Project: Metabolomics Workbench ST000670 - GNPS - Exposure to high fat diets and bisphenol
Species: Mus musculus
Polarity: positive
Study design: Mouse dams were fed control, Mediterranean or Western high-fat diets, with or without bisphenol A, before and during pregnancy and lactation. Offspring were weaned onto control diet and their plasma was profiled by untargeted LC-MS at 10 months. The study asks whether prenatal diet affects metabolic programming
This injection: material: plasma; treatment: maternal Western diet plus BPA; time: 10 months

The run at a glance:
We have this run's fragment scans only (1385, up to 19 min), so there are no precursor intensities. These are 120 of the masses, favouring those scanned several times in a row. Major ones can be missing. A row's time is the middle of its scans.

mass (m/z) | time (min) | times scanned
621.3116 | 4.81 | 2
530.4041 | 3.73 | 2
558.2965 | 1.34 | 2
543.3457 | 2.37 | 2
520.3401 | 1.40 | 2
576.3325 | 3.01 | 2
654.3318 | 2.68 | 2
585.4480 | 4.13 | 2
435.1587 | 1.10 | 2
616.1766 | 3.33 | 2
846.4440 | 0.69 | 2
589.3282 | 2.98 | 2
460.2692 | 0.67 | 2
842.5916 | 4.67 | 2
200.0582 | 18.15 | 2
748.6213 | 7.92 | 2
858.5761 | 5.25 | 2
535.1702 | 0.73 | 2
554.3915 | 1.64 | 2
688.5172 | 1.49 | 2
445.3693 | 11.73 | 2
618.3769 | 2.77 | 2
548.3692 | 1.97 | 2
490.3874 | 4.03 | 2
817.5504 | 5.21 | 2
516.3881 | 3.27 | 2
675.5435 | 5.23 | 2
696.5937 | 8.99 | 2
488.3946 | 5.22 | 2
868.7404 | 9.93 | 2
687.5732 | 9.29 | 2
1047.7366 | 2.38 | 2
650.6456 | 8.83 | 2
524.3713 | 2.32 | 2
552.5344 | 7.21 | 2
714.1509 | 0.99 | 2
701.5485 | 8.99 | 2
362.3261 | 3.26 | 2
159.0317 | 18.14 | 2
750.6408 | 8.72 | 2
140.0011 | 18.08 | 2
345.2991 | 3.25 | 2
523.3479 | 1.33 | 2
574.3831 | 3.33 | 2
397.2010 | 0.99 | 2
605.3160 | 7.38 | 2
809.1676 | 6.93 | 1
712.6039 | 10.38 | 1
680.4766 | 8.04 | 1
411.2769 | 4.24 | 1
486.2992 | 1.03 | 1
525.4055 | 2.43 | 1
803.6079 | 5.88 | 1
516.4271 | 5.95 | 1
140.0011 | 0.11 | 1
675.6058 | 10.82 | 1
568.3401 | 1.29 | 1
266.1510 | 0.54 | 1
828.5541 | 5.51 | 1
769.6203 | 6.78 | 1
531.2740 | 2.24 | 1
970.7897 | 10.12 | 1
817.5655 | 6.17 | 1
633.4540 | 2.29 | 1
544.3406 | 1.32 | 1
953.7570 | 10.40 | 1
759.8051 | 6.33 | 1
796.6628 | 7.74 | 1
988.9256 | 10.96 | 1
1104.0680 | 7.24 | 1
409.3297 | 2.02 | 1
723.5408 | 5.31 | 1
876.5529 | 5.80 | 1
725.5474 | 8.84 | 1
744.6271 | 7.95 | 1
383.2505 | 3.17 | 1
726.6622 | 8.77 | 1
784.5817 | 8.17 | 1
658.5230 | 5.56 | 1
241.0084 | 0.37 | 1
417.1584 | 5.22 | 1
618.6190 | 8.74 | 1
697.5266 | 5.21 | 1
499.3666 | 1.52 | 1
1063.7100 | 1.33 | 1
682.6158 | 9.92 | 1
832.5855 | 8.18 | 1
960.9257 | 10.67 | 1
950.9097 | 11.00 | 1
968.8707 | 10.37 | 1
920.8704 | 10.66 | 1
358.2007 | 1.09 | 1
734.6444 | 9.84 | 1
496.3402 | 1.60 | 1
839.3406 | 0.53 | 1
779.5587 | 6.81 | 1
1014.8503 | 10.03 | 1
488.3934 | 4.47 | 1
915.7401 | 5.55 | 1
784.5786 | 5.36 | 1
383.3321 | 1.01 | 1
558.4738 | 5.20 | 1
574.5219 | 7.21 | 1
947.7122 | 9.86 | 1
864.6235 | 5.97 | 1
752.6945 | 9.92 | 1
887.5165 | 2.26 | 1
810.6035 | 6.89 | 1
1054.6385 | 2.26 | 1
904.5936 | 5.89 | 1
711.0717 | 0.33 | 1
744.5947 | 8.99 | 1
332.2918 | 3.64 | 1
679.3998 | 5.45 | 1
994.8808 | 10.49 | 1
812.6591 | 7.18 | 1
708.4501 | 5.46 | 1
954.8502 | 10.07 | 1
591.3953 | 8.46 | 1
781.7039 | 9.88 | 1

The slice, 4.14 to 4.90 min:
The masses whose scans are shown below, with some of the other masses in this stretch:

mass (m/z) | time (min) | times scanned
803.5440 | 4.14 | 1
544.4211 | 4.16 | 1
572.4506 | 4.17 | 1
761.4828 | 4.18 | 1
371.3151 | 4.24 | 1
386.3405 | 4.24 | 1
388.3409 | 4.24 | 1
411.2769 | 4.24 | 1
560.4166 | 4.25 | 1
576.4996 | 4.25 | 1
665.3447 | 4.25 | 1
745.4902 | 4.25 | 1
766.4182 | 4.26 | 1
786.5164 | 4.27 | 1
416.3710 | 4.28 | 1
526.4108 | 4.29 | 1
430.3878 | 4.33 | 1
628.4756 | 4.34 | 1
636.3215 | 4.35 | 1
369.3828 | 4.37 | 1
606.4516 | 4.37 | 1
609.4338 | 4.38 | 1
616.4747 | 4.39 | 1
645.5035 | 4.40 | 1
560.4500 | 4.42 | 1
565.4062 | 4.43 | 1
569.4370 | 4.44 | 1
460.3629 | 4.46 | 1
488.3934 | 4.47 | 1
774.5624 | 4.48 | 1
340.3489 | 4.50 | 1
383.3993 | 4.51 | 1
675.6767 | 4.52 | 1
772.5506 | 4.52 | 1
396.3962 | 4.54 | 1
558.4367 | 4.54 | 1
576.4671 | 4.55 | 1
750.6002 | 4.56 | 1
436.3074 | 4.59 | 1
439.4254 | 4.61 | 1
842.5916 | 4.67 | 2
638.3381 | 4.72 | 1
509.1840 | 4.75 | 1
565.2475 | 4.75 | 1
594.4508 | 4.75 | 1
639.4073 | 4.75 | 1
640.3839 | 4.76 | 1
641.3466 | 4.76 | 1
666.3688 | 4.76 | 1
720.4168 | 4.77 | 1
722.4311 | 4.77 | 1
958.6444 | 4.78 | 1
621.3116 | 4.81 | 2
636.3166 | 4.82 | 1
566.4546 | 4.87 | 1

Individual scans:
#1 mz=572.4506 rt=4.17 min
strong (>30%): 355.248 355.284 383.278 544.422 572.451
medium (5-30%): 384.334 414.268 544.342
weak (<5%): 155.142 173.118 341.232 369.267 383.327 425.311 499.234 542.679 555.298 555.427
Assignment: Neutral losses: C2H4 to 544.422. Candidate ion formulas, none certain: C32H62NO7+ 0.67. If C32H62NO7+: fragment formulas: 544.422 C30H58NO7+, 383.278 C22H39O5+, 369.267 C21H37O5+, 355.284 C21H39O4+, 355.248 C20H35O5+.

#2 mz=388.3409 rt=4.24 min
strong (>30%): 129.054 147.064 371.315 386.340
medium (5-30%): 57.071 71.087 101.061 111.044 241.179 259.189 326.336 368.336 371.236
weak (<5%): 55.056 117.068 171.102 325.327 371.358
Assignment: Likely Di(2-ethylhexyl) adipate, CCCCC(CC)COC(=O)CCCCC(=O)OCC(CC)CCCC (C22H42O4, [M+NH4]+). Class: Fatty Acyls.
Structure candidates for C22H42O4 [M+NH4]+, most likely first: Di(2-ethylhexyl) adipate, CCCCC(CC)COC(=O)CCCCC(=O)OCC(CC)CCCC 0.82; Dioctyl adipate, CCCCCCCCOC(=O)CCCCC(=O)OCCCCCCCC 0.07; something else 0.11
Fragment ions: m/z 71.087 C5H11+; m/z 111.044 C6H7O2+; m/z 129.054 C6H9O3+; m/z 147.064 C6H11O4+; m/z 259.189 C14H27O4+ (C8H19N lost); m/z 371.315 C22H43O4+ (NH3 lost)

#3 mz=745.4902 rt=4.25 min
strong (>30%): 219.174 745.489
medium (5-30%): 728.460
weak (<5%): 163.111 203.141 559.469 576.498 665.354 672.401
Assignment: [M+NH4]+ of C44H61N3O6; best candidate, uncertain: CC(C)(C)c1cc(Cn2c(=O)n(Cc3cc(C(C)(C)C)c(O)c(C(C)(C)C)c3)c(=O)n(Cc3cc(C(C)(C)C)c(O)c(C(C)(C)C)c3)c2=O)ccc1O.
Structure candidates for C44H61N3O6 [M+NH4]+, most likely first: CC(C)(C)c1cc(Cn2c(=O)n(Cc3cc(C(C)(C)C)c(O)c(C(C)(C)C)c3)c(=O)n(Cc3cc(C(C)(C)C)c(O)c(C(C)(C)C)c3)c2=O)ccc1O 0.67; something else 0.33
Fragment ions: m/z 163.111 C11H15O+; m/z 219.174 C15H23O+; m/z 728.460 C44H62N3O6+ (NH3 lost); m/z 745.489 C44H65N4O6+ precursor

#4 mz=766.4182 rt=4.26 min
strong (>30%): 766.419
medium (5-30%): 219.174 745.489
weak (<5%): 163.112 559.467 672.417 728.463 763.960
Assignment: Comes out with scan 3, and the two masses fit one molecule, C44H61N3O6, as [M+NH4]+ there and [M+K]+ here. That would make the ion C44H61KN3O6+.

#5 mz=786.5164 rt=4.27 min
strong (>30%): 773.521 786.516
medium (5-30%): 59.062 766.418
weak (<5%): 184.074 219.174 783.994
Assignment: Best ion formula, uncertain: C46H68N5O6+. This ion alone may not settle the call.

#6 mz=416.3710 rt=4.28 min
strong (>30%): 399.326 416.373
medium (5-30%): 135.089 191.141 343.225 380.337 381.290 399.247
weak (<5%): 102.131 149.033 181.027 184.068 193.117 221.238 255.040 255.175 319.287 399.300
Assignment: Best ion formula, uncertain: C24H50NO4+. This scan alone may not settle the call.

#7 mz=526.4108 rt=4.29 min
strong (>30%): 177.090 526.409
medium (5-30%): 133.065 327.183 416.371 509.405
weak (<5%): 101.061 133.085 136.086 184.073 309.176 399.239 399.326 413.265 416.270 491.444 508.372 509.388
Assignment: Candidate ion formulas, none certain: C30H56NO6+ 0.79. If C30H56NO6+: fragment formulas: 416.371 C24H50NO4+, 327.183 C17H27O6+, 177.090 C11H13O2+, 133.065 C9H9O+.

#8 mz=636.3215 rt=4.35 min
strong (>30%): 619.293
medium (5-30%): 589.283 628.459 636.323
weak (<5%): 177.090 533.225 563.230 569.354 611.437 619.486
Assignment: Neutral losses: NH3 to 619.293. Candidate ion formulas, none certain: C29H50NO14+ 0.46.

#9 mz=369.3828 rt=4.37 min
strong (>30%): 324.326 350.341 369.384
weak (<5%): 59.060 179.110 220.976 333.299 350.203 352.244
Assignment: Likely formula C23H48N2O ([M+H]+, ion C23H49N2O+).
Structure candidates for C23H48N2O [M+H]+, most likely first: Stearamidopropyl dimethylamine, CCCCCCCCCCCCCCCCCC(=O)NCCCN(C)C 0.46; N-[3-(dimethylamino)propyl]-16-methylheptadecanamide, CC(C)CCCCCCCCCCCCCCC(=O)NCCCN(C)C 0.16; N-[1-(dimethylamino)propan-2-yl]octadecanamide, CCCCCCCCCCCCCCCCCC(=O)NC(C)CN(C)C 0.03; something else 0.35
Fragment ions: m/z 324.326 C21H42NO+ (C2H7N lost); m/z 369.384 C23H49N2O+ precursor

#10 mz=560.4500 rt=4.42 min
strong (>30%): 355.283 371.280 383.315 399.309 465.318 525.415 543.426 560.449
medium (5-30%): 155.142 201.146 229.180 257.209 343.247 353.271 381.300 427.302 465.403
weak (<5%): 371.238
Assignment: Best ion formula, uncertain: C31H62NO7+.
Fragment ions: m/z 229.180 C13H25O3+; m/z 343.247 C19H35O5+; m/z 355.283 C21H39O4+; m/z 371.280 C21H39O5+ (C10H23NO2 lost); m/z 383.315 C23H43O4+ (C8H19NO3 lost); m/z 399.309 C23H43O5+ (C8H19NO2 lost); m/z 525.415 C31H57O6+ (H2O + NH3 lost); m/z 543.426 C31H59O7+ (NH3 lost); m/z 560.449 C31H62NO7+ precursor

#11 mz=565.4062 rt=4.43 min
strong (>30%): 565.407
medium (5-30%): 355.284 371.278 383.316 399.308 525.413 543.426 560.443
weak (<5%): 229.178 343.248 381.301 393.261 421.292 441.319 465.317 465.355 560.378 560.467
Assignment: Best ion formula, uncertain: C31H58NaO7+.
Fragment ions: m/z 229.178 C13H25O3+; m/z 381.301 C23H41O4+ (C8H17NaO3 lost); m/z 393.261 C21H38NaO5+ (C10H20O2 lost); m/z 421.292 C23H42NaO5+ (C8H16O2 lost); m/z 465.317 C25H46NaO6+ (C6H12O lost); m/z 565.407 C31H58NaO7+ precursor

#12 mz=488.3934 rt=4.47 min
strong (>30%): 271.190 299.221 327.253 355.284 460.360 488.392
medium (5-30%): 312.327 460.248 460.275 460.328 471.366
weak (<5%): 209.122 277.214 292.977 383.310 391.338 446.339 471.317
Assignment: Best ion formula, uncertain: C27H54NO6+.
Fragment ions: m/z 271.190 C15H27O4+; m/z 299.221 C17H31O4+ (C10H23NO2 lost); m/z 312.327 C20H42NO+ (C7H12O5 lost); m/z 327.253 C19H35O4+ (C8H19NO2 lost); m/z 355.284 C21H39O4+ (C6H15NO2 lost); m/z 460.360 C25H50NO6+ (C2H4 lost); m/z 471.366 C27H51O6+ (NH3 lost); m/z 488.392 C27H54NO6+ precursor

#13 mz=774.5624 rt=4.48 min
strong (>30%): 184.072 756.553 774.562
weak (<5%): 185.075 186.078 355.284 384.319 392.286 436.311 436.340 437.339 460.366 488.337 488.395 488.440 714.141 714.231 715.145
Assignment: Likely the lipid PC 34:2;O (C42H80NO9P, [M+H]+).
Fragment ions: m/z 184.072 C5H15NO4P+; m/z 436.340 C26H46NO4+; m/z 488.395 C27H54NO6+; m/z 756.553 C42H79NO8P+ (H2O lost); m/z 774.562 C42H81NO9P+ precursor

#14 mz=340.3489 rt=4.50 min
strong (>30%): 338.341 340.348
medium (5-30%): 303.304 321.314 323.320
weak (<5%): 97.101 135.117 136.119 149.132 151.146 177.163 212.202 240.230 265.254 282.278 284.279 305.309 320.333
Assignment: Best ion formula, uncertain: C22H44NO+. The selected precursor is its M+2 isotope peak.

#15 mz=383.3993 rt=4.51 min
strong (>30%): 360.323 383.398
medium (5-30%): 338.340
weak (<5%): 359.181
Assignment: Best ion formula, uncertain: C24H51N2O+. This scan alone may not settle the call.

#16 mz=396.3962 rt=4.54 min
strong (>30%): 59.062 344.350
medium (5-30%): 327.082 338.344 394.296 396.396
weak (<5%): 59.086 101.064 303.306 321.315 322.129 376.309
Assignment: Best ion formula, uncertain: C24H50N3O+. This ion alone may not settle the call. Much of the strong signal is not assigned to this ion.

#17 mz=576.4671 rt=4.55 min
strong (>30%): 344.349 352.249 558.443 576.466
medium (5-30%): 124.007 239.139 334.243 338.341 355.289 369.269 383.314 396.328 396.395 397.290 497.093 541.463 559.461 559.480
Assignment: Best ion formula, uncertain: C32H66NO5S+. This spectrum alone may not be enough to confirm it.

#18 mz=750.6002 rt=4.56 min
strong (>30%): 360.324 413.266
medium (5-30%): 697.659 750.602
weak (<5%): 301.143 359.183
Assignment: Candidate ion formulas, none certain: C41H85NO8P+ 0.49; C48H80NO5+ 0.10.

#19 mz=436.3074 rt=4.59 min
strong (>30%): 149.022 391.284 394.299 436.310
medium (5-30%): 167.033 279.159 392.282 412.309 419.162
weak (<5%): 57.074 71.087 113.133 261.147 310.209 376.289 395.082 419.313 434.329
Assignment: Neutral losses: C2H2O to 394.299, CH3NO to 391.284. Candidate ion formulas, none certain: C25H42NO5+ 0.70. If C25H42NO5+: peaks explained: 394.299 C23H40NO4+, 392.282 C23H38NO4+, 391.284 C24H39O4+, 279.159 C16H23O4+, 167.033 C8H7O4+, 149.022 C8H5O3+, 71.087 C5H11+.

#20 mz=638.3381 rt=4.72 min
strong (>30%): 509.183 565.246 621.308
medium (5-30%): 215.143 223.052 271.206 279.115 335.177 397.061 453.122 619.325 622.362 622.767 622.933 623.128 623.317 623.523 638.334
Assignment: Best ion formula, uncertain: C33H54NO7P2+.
Structure candidates for C33H50O7P2 [M+NH4]+, most likely first: CC(C)(C)c1ccc(OP2OCC3(CO2)COP(=O)(Oc2ccc(C(C)(C)C)cc2C(C)(C)C)OC3)c(C(C)(C)C)c1 0.39; something else 0.61
Fragment ions: m/z 215.143 C15H19O+; m/z 223.052 C11H12O3P+; m/z 271.206 C19H27O+; m/z 397.061 C17H19O7P2+; m/z 453.122 C21H27O7P2+ (C12H27N lost); m/z 509.183 C25H35O7P2+ (C8H19N lost); m/z 565.246 C29H43O7P2+ (C4H11N lost); m/z 621.308 C33H51O7P2+ (NH3 lost); m/z 638.334 C33H54NO7P2+ precursor

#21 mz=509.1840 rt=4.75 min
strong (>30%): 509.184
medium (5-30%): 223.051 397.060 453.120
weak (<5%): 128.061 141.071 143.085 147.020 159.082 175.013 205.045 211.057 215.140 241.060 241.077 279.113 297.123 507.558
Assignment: Reads as metal adduct ion.

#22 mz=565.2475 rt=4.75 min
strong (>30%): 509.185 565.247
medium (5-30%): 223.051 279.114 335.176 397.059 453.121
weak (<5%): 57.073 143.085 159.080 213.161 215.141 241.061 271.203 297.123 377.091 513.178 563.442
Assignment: Best ion formula, uncertain: C29H43O7P2+.
Fragment ions: m/z 241.061 C11H14O4P+; m/z 397.059 C17H19O7P2+ (C12H24 lost); m/z 453.121 C21H27O7P2+ (C8H16 lost); m/z 509.185 C25H35O7P2+ (C4H8 lost); m/z 565.247 C29H43O7P2+ precursor

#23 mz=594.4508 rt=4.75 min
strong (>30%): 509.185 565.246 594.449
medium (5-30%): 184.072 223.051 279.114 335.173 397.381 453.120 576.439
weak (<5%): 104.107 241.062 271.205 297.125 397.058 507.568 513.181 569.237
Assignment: Best ion formula, uncertain: C31H65NO7P+. Much of the strong signal is not assigned to this ion.

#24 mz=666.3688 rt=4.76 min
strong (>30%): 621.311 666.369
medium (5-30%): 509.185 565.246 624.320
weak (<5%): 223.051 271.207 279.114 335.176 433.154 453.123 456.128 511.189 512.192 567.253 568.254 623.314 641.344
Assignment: Neutral losses: C3H6 to 624.320, C2H7N to 621.311.

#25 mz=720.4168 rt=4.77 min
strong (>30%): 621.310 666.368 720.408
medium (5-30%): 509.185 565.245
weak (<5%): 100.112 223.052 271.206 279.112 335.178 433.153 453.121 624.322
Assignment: Candidate ion formulas, none certain: C35H62NO14+ 0.22.

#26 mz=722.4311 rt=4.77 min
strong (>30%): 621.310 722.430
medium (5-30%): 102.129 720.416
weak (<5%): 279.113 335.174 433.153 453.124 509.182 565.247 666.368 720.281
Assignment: By mass alone: 102.129 C6H16N+. Candidate ion formulas, none certain: C35H64NO14+ 0.14.

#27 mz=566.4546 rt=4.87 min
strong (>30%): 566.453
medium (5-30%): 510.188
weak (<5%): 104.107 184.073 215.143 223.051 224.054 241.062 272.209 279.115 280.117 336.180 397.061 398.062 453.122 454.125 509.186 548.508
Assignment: Best ion formula, uncertain: C30H65NO6P+.

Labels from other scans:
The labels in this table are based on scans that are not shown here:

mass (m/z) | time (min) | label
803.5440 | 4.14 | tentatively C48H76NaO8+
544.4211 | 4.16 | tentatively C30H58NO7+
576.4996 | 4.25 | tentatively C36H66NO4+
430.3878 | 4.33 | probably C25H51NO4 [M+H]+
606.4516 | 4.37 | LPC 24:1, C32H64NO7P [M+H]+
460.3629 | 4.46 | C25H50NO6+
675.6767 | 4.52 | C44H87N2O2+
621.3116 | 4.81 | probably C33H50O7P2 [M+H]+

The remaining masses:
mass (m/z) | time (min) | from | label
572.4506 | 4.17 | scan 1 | no label
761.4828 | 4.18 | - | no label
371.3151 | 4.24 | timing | probably [M+H]+ of the molecule that gives 388.3409 (likely Di(2-ethylhexyl) adipate), usually a lab contaminant
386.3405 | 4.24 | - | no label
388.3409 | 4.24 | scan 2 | likely Di(2-ethylhexyl) adipate, C22H42O4 [M+NH4]+, usually a lab contaminant
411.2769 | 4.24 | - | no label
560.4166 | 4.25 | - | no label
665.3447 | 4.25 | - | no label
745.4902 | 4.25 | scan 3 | tentatively CC(C)(C)c1cc(Cn2c(=O)n(Cc3cc(C(C)(C)C)c(O)c(C(C)(C)C)c3)c(=O)n(Cc3cc(C(C)(C)C)c(O)c(C(C)(C)C)c3)c2=O)ccc1O, C44H61N3O6 [M+NH4]+, usually a lab contaminant
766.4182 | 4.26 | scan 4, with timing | probably [M+K]+ of the molecule that gives 745.4902 (C44H61N3O6), usually a lab contaminant
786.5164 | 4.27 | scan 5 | tentatively C46H68N5O6+
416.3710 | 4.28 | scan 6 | tentatively C24H50NO4+
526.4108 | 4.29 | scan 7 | no label
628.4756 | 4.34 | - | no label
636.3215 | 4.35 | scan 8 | no label
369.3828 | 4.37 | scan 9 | probably C23H48N2O [M+H]+
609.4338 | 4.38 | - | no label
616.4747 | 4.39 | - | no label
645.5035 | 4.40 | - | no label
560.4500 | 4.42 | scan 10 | tentatively C31H62NO7+
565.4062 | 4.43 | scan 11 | tentatively C31H58NaO7+
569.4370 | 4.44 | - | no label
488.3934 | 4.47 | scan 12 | tentatively C27H54NO6+
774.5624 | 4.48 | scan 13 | likely PC 34:2;O, C42H80NO9P [M+H]+
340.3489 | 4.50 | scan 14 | perhaps an isotope peak of C22H44NO+
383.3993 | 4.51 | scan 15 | tentatively C24H51N2O+
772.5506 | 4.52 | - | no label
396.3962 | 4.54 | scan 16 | tentatively C24H50N3O+ (the spectrum may be mixed)
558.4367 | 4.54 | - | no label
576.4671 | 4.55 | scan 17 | tentatively C32H66NO5S+
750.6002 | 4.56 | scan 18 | no label
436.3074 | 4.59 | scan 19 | no label
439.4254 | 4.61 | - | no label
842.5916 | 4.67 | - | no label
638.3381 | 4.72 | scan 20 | tentatively C33H54NO7P2+
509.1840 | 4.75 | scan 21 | probably a metal adduct ion
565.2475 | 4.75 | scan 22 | tentatively C29H43O7P2+
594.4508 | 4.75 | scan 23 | tentatively C31H65NO7P+ (the spectrum may be mixed)
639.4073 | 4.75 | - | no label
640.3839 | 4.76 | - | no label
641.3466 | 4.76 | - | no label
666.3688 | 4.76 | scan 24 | no label
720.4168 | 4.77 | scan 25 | no label
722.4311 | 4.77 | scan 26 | no label
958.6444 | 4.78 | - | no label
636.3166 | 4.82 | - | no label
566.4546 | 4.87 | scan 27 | tentatively C30H65NO6P+

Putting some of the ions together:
- At 4.24 min, 2 masses probably come from one molecule, likely Di(2-ethylhexyl) adipate (C22H42O4), usually a lab contaminant: 388.3409 [M+NH4]+ and 371.3151 [M+H]+.
- At 4.25 min, 2 masses probably come from one molecule, tentatively CC(C)(C)c1cc(Cn2c(=O)n(Cc3cc(C(C)(C)C)c(O)c(C(C)(C)C)c3)c(=O)n(Cc3cc(C(C)(C)C)c(O)c(C(C)(C)C)c3)c2=O)ccc1O (C44H61N3O6), usually a lab contaminant: 745.4902 [M+NH4]+ and 766.4182 [M+K]+.